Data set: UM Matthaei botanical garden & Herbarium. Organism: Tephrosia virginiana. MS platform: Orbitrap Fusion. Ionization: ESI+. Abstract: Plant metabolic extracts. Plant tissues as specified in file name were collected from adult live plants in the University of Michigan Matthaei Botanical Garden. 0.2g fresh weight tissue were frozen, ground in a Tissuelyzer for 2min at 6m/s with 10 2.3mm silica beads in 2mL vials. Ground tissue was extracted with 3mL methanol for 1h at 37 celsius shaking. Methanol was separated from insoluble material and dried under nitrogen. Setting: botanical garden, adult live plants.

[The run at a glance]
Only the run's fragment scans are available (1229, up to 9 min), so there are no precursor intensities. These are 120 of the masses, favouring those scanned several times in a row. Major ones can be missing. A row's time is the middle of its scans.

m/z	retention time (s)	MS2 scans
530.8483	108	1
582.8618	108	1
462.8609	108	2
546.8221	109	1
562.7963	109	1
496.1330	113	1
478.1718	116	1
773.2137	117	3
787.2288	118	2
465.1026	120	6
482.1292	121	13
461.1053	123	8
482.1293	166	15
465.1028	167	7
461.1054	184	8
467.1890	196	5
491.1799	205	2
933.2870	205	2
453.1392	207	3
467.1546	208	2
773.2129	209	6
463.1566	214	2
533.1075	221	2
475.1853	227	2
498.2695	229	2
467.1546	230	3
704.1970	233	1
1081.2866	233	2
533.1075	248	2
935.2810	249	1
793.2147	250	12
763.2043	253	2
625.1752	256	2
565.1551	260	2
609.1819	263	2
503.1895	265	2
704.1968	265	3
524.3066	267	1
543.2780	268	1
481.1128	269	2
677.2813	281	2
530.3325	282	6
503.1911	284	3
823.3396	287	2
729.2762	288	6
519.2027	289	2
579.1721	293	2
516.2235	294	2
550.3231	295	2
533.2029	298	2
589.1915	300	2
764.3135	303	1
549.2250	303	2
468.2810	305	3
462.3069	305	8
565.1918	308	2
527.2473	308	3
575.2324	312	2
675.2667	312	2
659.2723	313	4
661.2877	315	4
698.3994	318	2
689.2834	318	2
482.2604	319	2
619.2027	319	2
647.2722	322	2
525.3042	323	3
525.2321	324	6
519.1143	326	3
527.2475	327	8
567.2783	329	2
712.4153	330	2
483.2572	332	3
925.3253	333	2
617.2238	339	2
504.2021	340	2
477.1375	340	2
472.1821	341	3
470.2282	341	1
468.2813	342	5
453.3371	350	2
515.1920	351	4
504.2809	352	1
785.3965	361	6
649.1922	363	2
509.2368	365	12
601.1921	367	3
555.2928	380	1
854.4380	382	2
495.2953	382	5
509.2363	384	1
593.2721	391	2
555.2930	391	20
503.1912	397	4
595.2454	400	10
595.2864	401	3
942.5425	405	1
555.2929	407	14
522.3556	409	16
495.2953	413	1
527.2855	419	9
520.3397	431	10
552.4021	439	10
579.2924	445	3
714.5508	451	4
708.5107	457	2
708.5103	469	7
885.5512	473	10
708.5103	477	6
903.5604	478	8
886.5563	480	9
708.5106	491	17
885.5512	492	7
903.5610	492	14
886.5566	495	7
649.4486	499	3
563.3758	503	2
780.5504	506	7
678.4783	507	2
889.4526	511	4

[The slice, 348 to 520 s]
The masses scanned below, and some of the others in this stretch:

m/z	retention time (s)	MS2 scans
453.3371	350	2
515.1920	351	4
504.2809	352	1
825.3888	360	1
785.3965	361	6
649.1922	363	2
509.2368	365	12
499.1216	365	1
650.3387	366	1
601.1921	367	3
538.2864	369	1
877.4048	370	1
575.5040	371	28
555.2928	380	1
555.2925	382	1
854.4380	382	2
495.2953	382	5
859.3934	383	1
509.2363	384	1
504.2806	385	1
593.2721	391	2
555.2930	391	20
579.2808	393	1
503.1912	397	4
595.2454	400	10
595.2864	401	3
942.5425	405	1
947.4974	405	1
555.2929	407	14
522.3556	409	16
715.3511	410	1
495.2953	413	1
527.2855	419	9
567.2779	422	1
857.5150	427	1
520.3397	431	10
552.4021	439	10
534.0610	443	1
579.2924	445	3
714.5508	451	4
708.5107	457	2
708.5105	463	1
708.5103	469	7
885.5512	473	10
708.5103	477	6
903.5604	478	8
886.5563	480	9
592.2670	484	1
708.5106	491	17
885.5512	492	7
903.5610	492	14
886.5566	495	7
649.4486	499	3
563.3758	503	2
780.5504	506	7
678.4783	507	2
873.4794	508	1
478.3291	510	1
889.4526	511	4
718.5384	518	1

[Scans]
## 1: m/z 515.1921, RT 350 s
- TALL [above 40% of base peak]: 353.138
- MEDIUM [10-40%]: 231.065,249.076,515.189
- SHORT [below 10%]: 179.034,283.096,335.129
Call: Tentative composition C27H31O10+.
Assigned peaks: m/z 515.189 C27H31O10+ precursor; m/z 353.138 C21H21O5+; m/z 335.129 C21H19O4+; m/z 249.076 C13H13O5+; m/z 231.065 C13H11O4+

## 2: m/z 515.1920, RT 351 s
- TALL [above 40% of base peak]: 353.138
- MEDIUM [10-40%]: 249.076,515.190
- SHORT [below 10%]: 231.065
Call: Tentative composition C27H31O10+.
Assigned peaks: m/z 515.190 C27H31O10+ precursor; m/z 353.138 C21H21O5+; m/z 249.076 C13H13O5+; m/z 231.065 C13H11O4+

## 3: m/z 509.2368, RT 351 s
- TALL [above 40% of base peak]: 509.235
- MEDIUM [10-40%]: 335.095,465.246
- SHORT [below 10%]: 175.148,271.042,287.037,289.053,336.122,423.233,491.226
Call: Likely formula C24H38O10 ([M+Na]+, ion C24H38NaO10+). This scan alone may not settle the call.
Assigned peaks: m/z 509.235 C24H38NaO10+ precursor; m/z 491.226 C24H36NaO9+ (loss of H2O); m/z 465.246 C23H38NaO8+ (loss of CO2); m/z 335.095 C11H20NaO10+; m/z 289.053 C9H14NaO9+; m/z 287.037 C9H12NaO9+; m/z 271.042 C9H12NaO8+

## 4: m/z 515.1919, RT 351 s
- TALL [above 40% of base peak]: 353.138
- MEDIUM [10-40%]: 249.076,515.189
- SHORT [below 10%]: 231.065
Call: Tentative composition C27H31O10+.
Assigned peaks: m/z 515.189 C27H31O10+ precursor; m/z 353.138 C21H21O5+; m/z 249.076 C13H13O5+; m/z 231.065 C13H11O4+

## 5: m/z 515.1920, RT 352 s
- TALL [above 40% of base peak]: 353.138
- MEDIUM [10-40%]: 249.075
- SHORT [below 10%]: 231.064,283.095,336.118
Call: Tentative composition C27H31O10+.
Assigned peaks: m/z 353.138 C21H21O5+; m/z 249.075 C13H13O5+

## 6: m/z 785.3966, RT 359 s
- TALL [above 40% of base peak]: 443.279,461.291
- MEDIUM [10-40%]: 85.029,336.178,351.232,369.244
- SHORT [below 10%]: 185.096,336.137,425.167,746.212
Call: Tentative composition C39H61O16+. Likely class: Steroids and steroid derivatives.
Assigned peaks: m/z 461.291 C27H41O6+; m/z 443.279 C27H39O5+; m/z 425.167 C17H29O12+; m/z 369.244 C24H33O3+; m/z 351.232 C24H31O2+; m/z 85.029 C4H5O2+

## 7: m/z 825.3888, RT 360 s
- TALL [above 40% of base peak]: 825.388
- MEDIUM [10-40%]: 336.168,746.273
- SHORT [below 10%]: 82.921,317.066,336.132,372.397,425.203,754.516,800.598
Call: Tentative composition C39H62NaO17+. This ion alone may not settle the call.

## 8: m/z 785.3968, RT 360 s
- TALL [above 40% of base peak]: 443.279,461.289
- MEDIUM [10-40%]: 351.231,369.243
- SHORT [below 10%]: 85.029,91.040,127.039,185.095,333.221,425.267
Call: Tentative composition C39H61O16+. Likely class: Steroids and steroid derivatives.
Assigned peaks: m/z 461.289 C27H41O6+; m/z 443.279 C27H39O5+; m/z 369.243 C24H33O3+; m/z 351.231 C24H31O2+; m/z 333.221 C24H29O+; m/z 127.039 C6H7O3+; m/z 91.040 C3H7O3+; m/z 85.029 C4H5O2+

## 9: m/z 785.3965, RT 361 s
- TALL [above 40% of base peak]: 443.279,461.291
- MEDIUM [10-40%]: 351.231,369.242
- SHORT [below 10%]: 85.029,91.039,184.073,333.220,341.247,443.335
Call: Tentative composition C39H61O16+.
Assigned peaks: m/z 461.291 C27H41O6+; m/z 443.279 C27H39O5+; m/z 369.242 C24H33O3+; m/z 351.231 C24H31O2+; m/z 341.247 C23H33O2+; m/z 91.039 C3H7O3+; m/z 85.029 C4H5O2+

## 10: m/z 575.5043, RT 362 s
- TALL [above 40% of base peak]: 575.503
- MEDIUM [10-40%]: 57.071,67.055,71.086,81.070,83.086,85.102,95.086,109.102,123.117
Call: Likely formula C37H68O5 ([M+H-H2O]+, ion C37H67O4+).
Assigned peaks: m/z 575.503 C37H67O4+ precursor; m/z 123.117 C9H15+; m/z 109.102 C8H13+; m/z 95.086 C7H11+; m/z 85.102 C6H13+; m/z 83.086 C6H11+; m/z 81.070 C6H9+; m/z 71.086 C5H11+; m/z 67.055 C5H7+; m/z 57.071 C4H9+

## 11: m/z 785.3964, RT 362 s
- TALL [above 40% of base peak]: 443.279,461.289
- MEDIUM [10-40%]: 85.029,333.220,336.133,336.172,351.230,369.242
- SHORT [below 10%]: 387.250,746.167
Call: Tentative composition C39H61O16+.
Assigned peaks: m/z 461.289 C27H41O6+; m/z 443.279 C27H39O5+; m/z 369.242 C24H33O3+; m/z 336.172 C22H24O3+•; m/z 85.029 C4H5O2+

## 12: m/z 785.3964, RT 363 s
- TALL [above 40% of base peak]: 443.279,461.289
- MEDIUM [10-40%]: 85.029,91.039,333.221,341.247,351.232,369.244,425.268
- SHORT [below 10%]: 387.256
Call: Tentative composition C39H61O16+. Likely class: Steroids and steroid derivatives.
Assigned peaks: m/z 443.279 C27H39O5+; m/z 425.268 C27H37O4+; m/z 387.256 C24H35O4+; m/z 369.244 C24H33O3+; m/z 351.232 C24H31O2+; m/z 341.247 C23H33O2+; m/z 333.221 C24H29O+; m/z 91.039 C3H7O3+; m/z 85.029 C4H5O2+

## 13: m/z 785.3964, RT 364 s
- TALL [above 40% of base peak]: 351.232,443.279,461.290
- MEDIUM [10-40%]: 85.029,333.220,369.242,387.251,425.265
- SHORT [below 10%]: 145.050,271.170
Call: Tentative composition C39H61O16+.
Assigned peaks: m/z 461.290 C27H41O6+; m/z 443.279 C27H39O5+; m/z 369.242 C24H33O3+; m/z 351.232 C24H31O2+; m/z 271.170 C18H23O2+; m/z 145.050 C6H9O4+; m/z 85.029 C4H5O2+

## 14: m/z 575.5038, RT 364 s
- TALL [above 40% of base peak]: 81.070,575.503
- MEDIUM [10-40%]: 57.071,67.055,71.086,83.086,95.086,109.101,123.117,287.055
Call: Likely formula C37H68O5 ([M+H-H2O]+, ion C37H67O4+). Likely class: Glycerolipids.
Assigned peaks: m/z 575.503 C37H67O4+ precursor; m/z 123.117 C9H15+; m/z 109.101 C8H13+; m/z 95.086 C7H11+; m/z 83.086 C6H11+; m/z 81.070 C6H9+; m/z 71.086 C5H11+; m/z 67.055 C5H7+; m/z 57.071 C4H9+

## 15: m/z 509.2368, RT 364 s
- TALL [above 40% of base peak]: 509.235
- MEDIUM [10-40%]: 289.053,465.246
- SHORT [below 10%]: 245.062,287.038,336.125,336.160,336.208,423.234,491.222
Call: Likely formula C24H38O10 ([M+Na]+, ion C24H38NaO10+). This scan alone may not settle the call.
Assigned peaks: m/z 509.235 C24H38NaO10+ precursor; m/z 465.246 C23H38NaO8+ (loss of CO2); m/z 289.053 C9H14NaO9+; m/z 287.038 C9H12NaO9+

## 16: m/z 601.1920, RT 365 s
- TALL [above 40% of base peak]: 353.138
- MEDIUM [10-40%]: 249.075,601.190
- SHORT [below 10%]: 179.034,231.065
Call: Ion C30H33O13+; neutral C30H32O13, RDBE 15; structure open.
Assigned peaks: m/z 601.190 C30H33O13+ precursor; m/z 353.138 C21H21O5+; m/z 249.075 C13H13O5+; m/z 231.065 C13H11O4+

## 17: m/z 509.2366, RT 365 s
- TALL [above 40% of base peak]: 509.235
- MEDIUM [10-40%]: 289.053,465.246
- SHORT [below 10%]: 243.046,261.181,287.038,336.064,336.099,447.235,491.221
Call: Likely formula C24H38O10 ([M+Na]+, ion C24H38NaO10+). This scan alone may not settle the call.
Assigned peaks: m/z 509.235 C24H38NaO10+ precursor; m/z 465.246 C23H38NaO8+ (loss of CO2); m/z 447.235 C23H36NaO7+ (loss of CH2O3); m/z 289.053 C9H14NaO9+; m/z 287.038 C9H12NaO9+

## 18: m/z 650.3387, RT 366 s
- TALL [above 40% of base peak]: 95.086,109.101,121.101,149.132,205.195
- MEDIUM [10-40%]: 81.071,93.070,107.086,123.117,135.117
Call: Likely formula C30H48O14 ([M+NH4]+, ion C30H52NO14+).
Assigned peaks: m/z 205.195 C15H25+; m/z 149.132 C11H17+; m/z 135.117 C10H15+; m/z 123.117 C9H15+; m/z 121.101 C9H13+; m/z 109.101 C8H13+; m/z 107.086 C8H11+; m/z 95.086 C7H11+; m/z 93.070 C7H9+; m/z 81.071 C6H9+

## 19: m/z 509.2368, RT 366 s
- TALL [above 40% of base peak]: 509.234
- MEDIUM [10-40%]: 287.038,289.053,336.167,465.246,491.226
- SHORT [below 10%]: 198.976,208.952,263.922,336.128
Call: Likely formula C24H38O10 ([M+Na]+, ion C24H38NaO10+). This scan alone may not settle the call.
Assigned peaks: m/z 509.234 C24H38NaO10+ precursor; m/z 491.226 C24H36NaO9+ (loss of H2O); m/z 465.246 C23H38NaO8+ (loss of CO2); m/z 289.053 C9H14NaO9+; m/z 287.038 C9H12NaO9+

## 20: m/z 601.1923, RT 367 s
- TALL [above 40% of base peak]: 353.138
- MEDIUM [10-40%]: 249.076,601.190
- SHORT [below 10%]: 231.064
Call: Tentative composition C28H34NaO13+. This ion alone may not settle the call.
Assigned peaks: m/z 601.190 C28H34NaO13+ precursor; m/z 249.076 C13H13O5+; m/z 231.064 C11H12NaO4+

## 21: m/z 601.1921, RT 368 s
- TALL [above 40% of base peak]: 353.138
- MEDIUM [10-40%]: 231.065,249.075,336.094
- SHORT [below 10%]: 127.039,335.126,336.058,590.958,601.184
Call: Likely formula C28H34O13 ([M+Na]+, ion C28H34NaO13+). This ion alone may not settle the call.
Assigned peaks: m/z 335.126 C19H20NaO4+; m/z 249.075 C11H14NaO5+; m/z 231.065 C11H12NaO4+

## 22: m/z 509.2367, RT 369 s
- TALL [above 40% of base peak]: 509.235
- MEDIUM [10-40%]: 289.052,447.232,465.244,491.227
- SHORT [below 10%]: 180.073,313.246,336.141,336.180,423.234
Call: Tentative composition C24H38NaO10+. This scan alone may not settle the call.

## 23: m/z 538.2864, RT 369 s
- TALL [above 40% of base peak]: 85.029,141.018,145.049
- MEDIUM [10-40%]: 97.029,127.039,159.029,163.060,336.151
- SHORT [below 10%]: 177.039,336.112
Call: Tentative composition C24H44NO12+.
Assigned peaks: m/z 177.039 C6H9O6+; m/z 163.060 C6H11O5+; m/z 159.029 C6H7O5+; m/z 145.049 C6H9O4+; m/z 141.018 C6H5O4+; m/z 127.039 C6H7O3+; m/z 97.029 C5H5O2+; m/z 85.029 C4H5O2+

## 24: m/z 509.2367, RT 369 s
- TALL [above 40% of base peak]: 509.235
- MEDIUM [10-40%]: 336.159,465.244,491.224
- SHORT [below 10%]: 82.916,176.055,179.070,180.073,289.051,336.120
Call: Tentative composition C24H38NaO10+. This scan alone may not settle the call.

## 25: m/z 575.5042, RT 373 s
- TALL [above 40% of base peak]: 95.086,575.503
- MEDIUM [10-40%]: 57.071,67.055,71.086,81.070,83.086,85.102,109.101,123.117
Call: Likely formula C37H68O5 ([M+H-H2O]+, ion C37H67O4+).
Assigned peaks: m/z 575.503 C37H67O4+ precursor; m/z 123.117 C9H15+; m/z 109.101 C8H13+; m/z 95.086 C7H11+; m/z 85.102 C6H13+; m/z 83.086 C6H11+; m/z 81.070 C6H9+; m/z 71.086 C5H11+; m/z 67.055 C5H7+; m/z 57.071 C4H9+

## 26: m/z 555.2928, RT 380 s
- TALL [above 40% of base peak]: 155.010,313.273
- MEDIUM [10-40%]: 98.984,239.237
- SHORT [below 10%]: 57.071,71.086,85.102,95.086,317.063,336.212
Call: Tentatively the lipid LPI 16:0 (C25H49O12P, [M+H-H2O]+).
Assigned peaks: m/z 317.063 C9H18O10P+; m/z 313.273 C19H37O3+; m/z 239.237 C16H31O+; m/z 155.010 C3H8O5P+; m/z 98.984 H4O4P+; m/z 95.086 C7H11+; m/z 85.102 C6H13+; m/z 71.086 C5H11+; m/z 57.071 C4H9+

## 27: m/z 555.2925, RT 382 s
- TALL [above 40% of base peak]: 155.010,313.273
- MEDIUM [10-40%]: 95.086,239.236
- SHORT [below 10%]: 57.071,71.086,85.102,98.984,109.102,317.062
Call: Tentatively the lipid LPI 16:0 (C25H49O12P, [M+H-H2O]+).
Assigned peaks: m/z 313.273 C19H37O3+; m/z 155.010 C3H8O5P+; m/z 109.102 C8H13+; m/z 98.984 H4O4P+; m/z 95.086 C7H11+; m/z 85.102 C6H13+; m/z 71.086 C5H11+; m/z 57.071 C4H9+

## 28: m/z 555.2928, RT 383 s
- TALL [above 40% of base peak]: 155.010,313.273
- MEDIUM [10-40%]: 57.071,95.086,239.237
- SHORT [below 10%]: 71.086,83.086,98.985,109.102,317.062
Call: Tentatively the lipid LPI 16:0 (C25H49O12P, [M+H-H2O]+).
Assigned peaks: m/z 313.273 C19H37O3+; m/z 239.237 C16H31O+; m/z 155.010 C3H8O5P+; m/z 109.102 C8H13+; m/z 98.985 H4O4P+; m/z 95.086 C7H11+; m/z 83.086 C6H11+; m/z 71.086 C5H11+; m/z 57.071 C4H9+

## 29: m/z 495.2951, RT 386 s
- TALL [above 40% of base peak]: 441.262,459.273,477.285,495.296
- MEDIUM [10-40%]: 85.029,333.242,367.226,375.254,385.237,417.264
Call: Tentative composition C27H43O8+.
Assigned peaks: m/z 495.296 C27H43O8+ precursor; m/z 477.285 C27H41O7+ (loss of H2O); m/z 417.264 C25H37O5+ (loss of C2H6O3); m/z 385.237 C24H33O4+; m/z 375.254 C23H35O4+; m/z 333.242 C21H33O3+; m/z 85.029 C4H5O2+

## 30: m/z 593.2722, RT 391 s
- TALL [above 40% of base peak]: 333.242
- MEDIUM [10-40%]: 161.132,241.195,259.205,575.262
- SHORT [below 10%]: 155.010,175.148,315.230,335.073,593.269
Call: Likely the lipid LPI 18:4 (C27H45O12P, [M+H]+).
Assigned peaks: m/z 593.269 C27H46O12P+ precursor; m/z 575.262 C27H44O11P+ (loss of H2O); m/z 335.073 C9H20O11P+; m/z 333.242 C21H33O3+; m/z 259.205 C18H27O+; m/z 241.195 C18H25+; m/z 175.148 C13H19+; m/z 155.010 C3H8O5P+

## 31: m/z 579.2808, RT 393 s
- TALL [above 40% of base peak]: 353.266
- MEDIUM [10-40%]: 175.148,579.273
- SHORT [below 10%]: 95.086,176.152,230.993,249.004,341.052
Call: Likely the lipid SQMG 16:0 (C25H48O11S, [M+Na]+).
Assigned peaks: m/z 353.266 C19H38NaO4+; m/z 341.052 C9H18NaO10S+; m/z 175.148 C13H19+

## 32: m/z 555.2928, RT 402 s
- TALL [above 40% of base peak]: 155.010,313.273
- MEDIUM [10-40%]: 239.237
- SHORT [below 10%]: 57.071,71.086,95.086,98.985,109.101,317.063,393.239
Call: Tentatively the lipid LPI 16:0 (C25H49O12P, [M+H-H2O]+).
Assigned peaks: m/z 317.063 C9H18O10P+; m/z 313.273 C19H37O3+; m/z 239.237 C16H31O+; m/z 155.010 C3H8O5P+; m/z 109.101 C8H13+; m/z 98.985 H4O4P+; m/z 95.086 C7H11+; m/z 71.086 C5H11+; m/z 57.071 C4H9+

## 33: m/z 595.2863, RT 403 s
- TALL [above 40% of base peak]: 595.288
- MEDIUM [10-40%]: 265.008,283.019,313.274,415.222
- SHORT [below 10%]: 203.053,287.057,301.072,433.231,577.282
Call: Likely the lipid LPI 16:0 (C25H49O12P, [M+Na]+).
Assigned peaks: m/z 595.288 C25H49NaO12P+ precursor; m/z 415.222 C19H37NaO6P+; m/z 313.274 C19H37O3+; m/z 283.019 C6H13NaO9P+; m/z 265.008 C6H11NaO8P+; m/z 203.053 C6H12NaO6+

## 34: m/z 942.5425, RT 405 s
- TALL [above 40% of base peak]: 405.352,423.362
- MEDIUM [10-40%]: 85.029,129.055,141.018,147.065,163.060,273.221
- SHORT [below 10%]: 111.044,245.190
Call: [M+NH4]+ of C48H76O17; a weak lead is CC1OC(OC2C(OC3C(OC4CCC5(C)C(CCC6(C)C5CC=C5C7CC(C)(C)CC(=O)C7(C)CCC56C)C4(C)C)OC(C(=O)O)C(O)C3O)OC(CO)C(O)C2O)C(O)C(O)C1O or something close to it.
Ranked candidates for C48H76O17 [M+NH4]+: CC1OC(OC2C(OC3C(OC4CCC5(C)C(CCC6(C)C5CC=C5C7CC(C)(C)CC(=O)C7(C)CCC56C)C4(C)C)OC(C(=O)O)C(O)C3O)OC(CO)C(O)C2O)C(O)C(O)C1O (18%); other (82%)
Assigned peaks: m/z 423.362 C30H47O+; m/z 405.352 C30H45+; m/z 273.221 C19H29O+; m/z 245.190 C17H25O+; m/z 163.060 C6H11O5+; m/z 141.018 C6H5O4+; m/z 129.055 C6H9O3+; m/z 111.044 C6H7O2+; m/z 85.029 C4H5O2+

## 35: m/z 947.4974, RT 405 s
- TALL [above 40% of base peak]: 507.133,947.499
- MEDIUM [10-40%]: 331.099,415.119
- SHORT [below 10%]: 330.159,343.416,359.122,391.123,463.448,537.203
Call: Appears at about the same time as scan 34, and together they fit one molecule, C48H76O17, as [M+NH4]+ there and [M+Na]+ here. The ion is then C48H76NaO17+.
Assigned peaks: m/z 947.499 C48H76NaO17+ precursor; m/z 537.203 C19H37O17+; m/z 463.448 C29H60NaO2+; m/z 359.122 C12H23O12+; m/z 331.099 C21H15O4+; m/z 330.159 C21H23NaO2+•

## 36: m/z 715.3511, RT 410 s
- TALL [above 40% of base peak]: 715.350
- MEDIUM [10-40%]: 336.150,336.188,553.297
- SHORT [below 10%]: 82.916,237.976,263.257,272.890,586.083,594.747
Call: Tentative composition C43H47N4O6+. This scan alone may not settle the call.
Assigned peaks: m/z 715.350 C43H47N4O6+ precursor; m/z 336.188 C26H24+•; m/z 336.150 C23H18N3+

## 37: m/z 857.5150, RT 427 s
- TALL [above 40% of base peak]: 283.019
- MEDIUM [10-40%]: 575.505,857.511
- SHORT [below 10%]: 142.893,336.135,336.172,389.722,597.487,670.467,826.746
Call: Likely formula C43H79O13P ([M+Na]+, ion C43H79NaO13P+).
Assigned peaks: m/z 857.511 C43H79NaO13P+ precursor; m/z 283.019 C6H13NaO9P+

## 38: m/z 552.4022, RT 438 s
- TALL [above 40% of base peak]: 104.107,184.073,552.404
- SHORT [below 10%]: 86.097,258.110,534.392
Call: Fragments are those of a lysophosphatidylcholine. Mass fits LPC 20:0, C28H58NO7P, as [M+H]+.
Assigned peaks: m/z 552.404 C28H59NO7P+ precursor; m/z 534.392 C28H57NO6P+ (loss of H2O); m/z 184.073 C5H15NO4P+; m/z 104.107 C5H14NO+; m/z 86.097 C5H12N+

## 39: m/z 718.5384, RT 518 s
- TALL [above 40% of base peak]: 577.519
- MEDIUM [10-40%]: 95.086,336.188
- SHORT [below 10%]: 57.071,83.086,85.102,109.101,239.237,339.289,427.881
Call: [M+H]+ of PE 34:1, C39H76NO8P (rule-based lipid annotation). Only the total of carbons and double bonds is known.
Assigned peaks: m/z 577.519 C37H69O4+; m/z 239.237 C16H31O+; m/z 109.101 C8H13+; m/z 95.086 C7H11+; m/z 85.102 C6H13+; m/z 83.086 C6H11+; m/z 57.071 C4H9+

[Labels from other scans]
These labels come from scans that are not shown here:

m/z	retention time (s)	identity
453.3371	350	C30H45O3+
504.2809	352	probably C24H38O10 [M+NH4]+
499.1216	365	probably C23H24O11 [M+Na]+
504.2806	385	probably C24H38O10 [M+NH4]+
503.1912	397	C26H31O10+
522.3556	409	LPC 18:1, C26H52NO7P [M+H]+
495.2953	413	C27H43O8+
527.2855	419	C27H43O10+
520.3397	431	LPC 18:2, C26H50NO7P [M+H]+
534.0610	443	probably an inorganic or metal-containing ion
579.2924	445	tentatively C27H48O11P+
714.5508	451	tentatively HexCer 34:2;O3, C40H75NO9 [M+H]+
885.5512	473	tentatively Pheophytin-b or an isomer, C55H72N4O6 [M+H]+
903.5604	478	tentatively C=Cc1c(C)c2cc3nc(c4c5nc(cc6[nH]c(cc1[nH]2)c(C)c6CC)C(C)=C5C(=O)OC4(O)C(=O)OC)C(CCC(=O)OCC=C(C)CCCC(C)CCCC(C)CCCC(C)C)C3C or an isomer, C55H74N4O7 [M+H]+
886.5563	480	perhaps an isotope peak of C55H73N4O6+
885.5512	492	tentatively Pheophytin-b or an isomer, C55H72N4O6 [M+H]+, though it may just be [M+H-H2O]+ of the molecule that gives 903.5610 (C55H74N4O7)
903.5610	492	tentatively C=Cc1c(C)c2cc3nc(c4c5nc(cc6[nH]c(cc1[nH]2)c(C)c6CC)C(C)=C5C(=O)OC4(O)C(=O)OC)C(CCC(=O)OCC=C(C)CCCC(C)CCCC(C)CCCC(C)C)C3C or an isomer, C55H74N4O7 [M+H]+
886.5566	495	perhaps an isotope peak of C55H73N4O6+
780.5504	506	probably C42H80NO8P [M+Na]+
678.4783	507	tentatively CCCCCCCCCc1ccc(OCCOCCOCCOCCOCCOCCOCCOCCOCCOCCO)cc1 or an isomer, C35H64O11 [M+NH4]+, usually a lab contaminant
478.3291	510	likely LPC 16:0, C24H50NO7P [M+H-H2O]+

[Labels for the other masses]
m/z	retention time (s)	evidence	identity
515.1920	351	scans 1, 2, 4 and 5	tentatively C27H31O10+
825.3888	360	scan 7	tentatively C39H62NaO17+
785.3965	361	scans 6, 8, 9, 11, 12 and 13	tentatively C39H61O16+
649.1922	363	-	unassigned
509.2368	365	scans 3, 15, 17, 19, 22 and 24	probably C24H38O10 [M+Na]+
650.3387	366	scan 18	probably C30H48O14 [M+NH4]+
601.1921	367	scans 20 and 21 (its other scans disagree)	probably C28H34O13 [M+Na]+
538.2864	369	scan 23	tentatively C24H44NO12+
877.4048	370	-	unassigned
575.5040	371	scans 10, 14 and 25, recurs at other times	probably C37H68O5 [M+H-H2O]+ (perhaps background, or a peak's tail)
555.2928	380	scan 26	tentatively LPI 16:0, C25H49O12P [M+H-H2O]+
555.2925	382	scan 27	tentatively LPI 16:0, C25H49O12P [M+H-H2O]+
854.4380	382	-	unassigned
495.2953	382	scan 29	tentatively C27H43O8+
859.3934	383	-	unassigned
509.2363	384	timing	probably [M+Na]+ of the molecule that gives 504.2806 (C24H38O10)
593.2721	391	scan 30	likely LPI 18:4, C27H45O12P [M+H]+
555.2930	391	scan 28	tentatively LPI 16:0, C25H49O12P [M+H-H2O]+
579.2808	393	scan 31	likely SQMG 16:0, C25H48O11S [M+Na]+
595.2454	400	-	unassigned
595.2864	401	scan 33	likely LPI 16:0, C25H49O12P [M+Na]+
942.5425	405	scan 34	tentatively CC1OC(OC2C(OC3C(OC4CCC5(C)C(CCC6(C)C5CC=C5C7CC(C)(C)CC(=O)C7(C)CCC56C)C4(C)C)OC(C(=O)O)C(O)C3O)OC(CO)C(O)C2O)C(O)C(O)C1O or an isomer, C48H76O17 [M+NH4]+
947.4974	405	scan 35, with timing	probably [M+Na]+ of the molecule that gives 942.5425 (C48H76O17)
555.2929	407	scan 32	tentatively LPI 16:0, C25H49O12P [M+H-H2O]+
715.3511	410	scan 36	tentatively C43H47N4O6+
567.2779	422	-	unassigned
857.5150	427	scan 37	probably C43H79O13P [M+Na]+
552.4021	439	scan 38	LPC 20:0, C28H58NO7P [M+H]+
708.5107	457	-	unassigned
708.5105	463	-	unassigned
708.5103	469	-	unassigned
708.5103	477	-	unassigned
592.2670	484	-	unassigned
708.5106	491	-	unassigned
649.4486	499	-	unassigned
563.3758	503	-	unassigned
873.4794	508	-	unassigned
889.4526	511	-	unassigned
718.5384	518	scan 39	PE 34:1, C39H76NO8P [M+H]+

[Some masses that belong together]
- At 385 s, 2 masses probably come from one molecule, C24H38O10: 504.2806 [M+NH4]+ and 509.2363 [M+Na]+.
- At 405 s, 2 masses probably come from one molecule, tentatively CC1OC(OC2C(OC3C(OC4CCC5(C)C(CCC6(C)C5CC=C5C7CC(C)(C)CC(=O)C7(C)CCC56C)C4(C)C)OC(C(=O)O)C(O)C3O)OC(CO)C(O)C2O)C(O)C(O)C1O or an isomer (C48H76O17): 942.5425 [M+NH4]+ and 947.4974 [M+Na]+.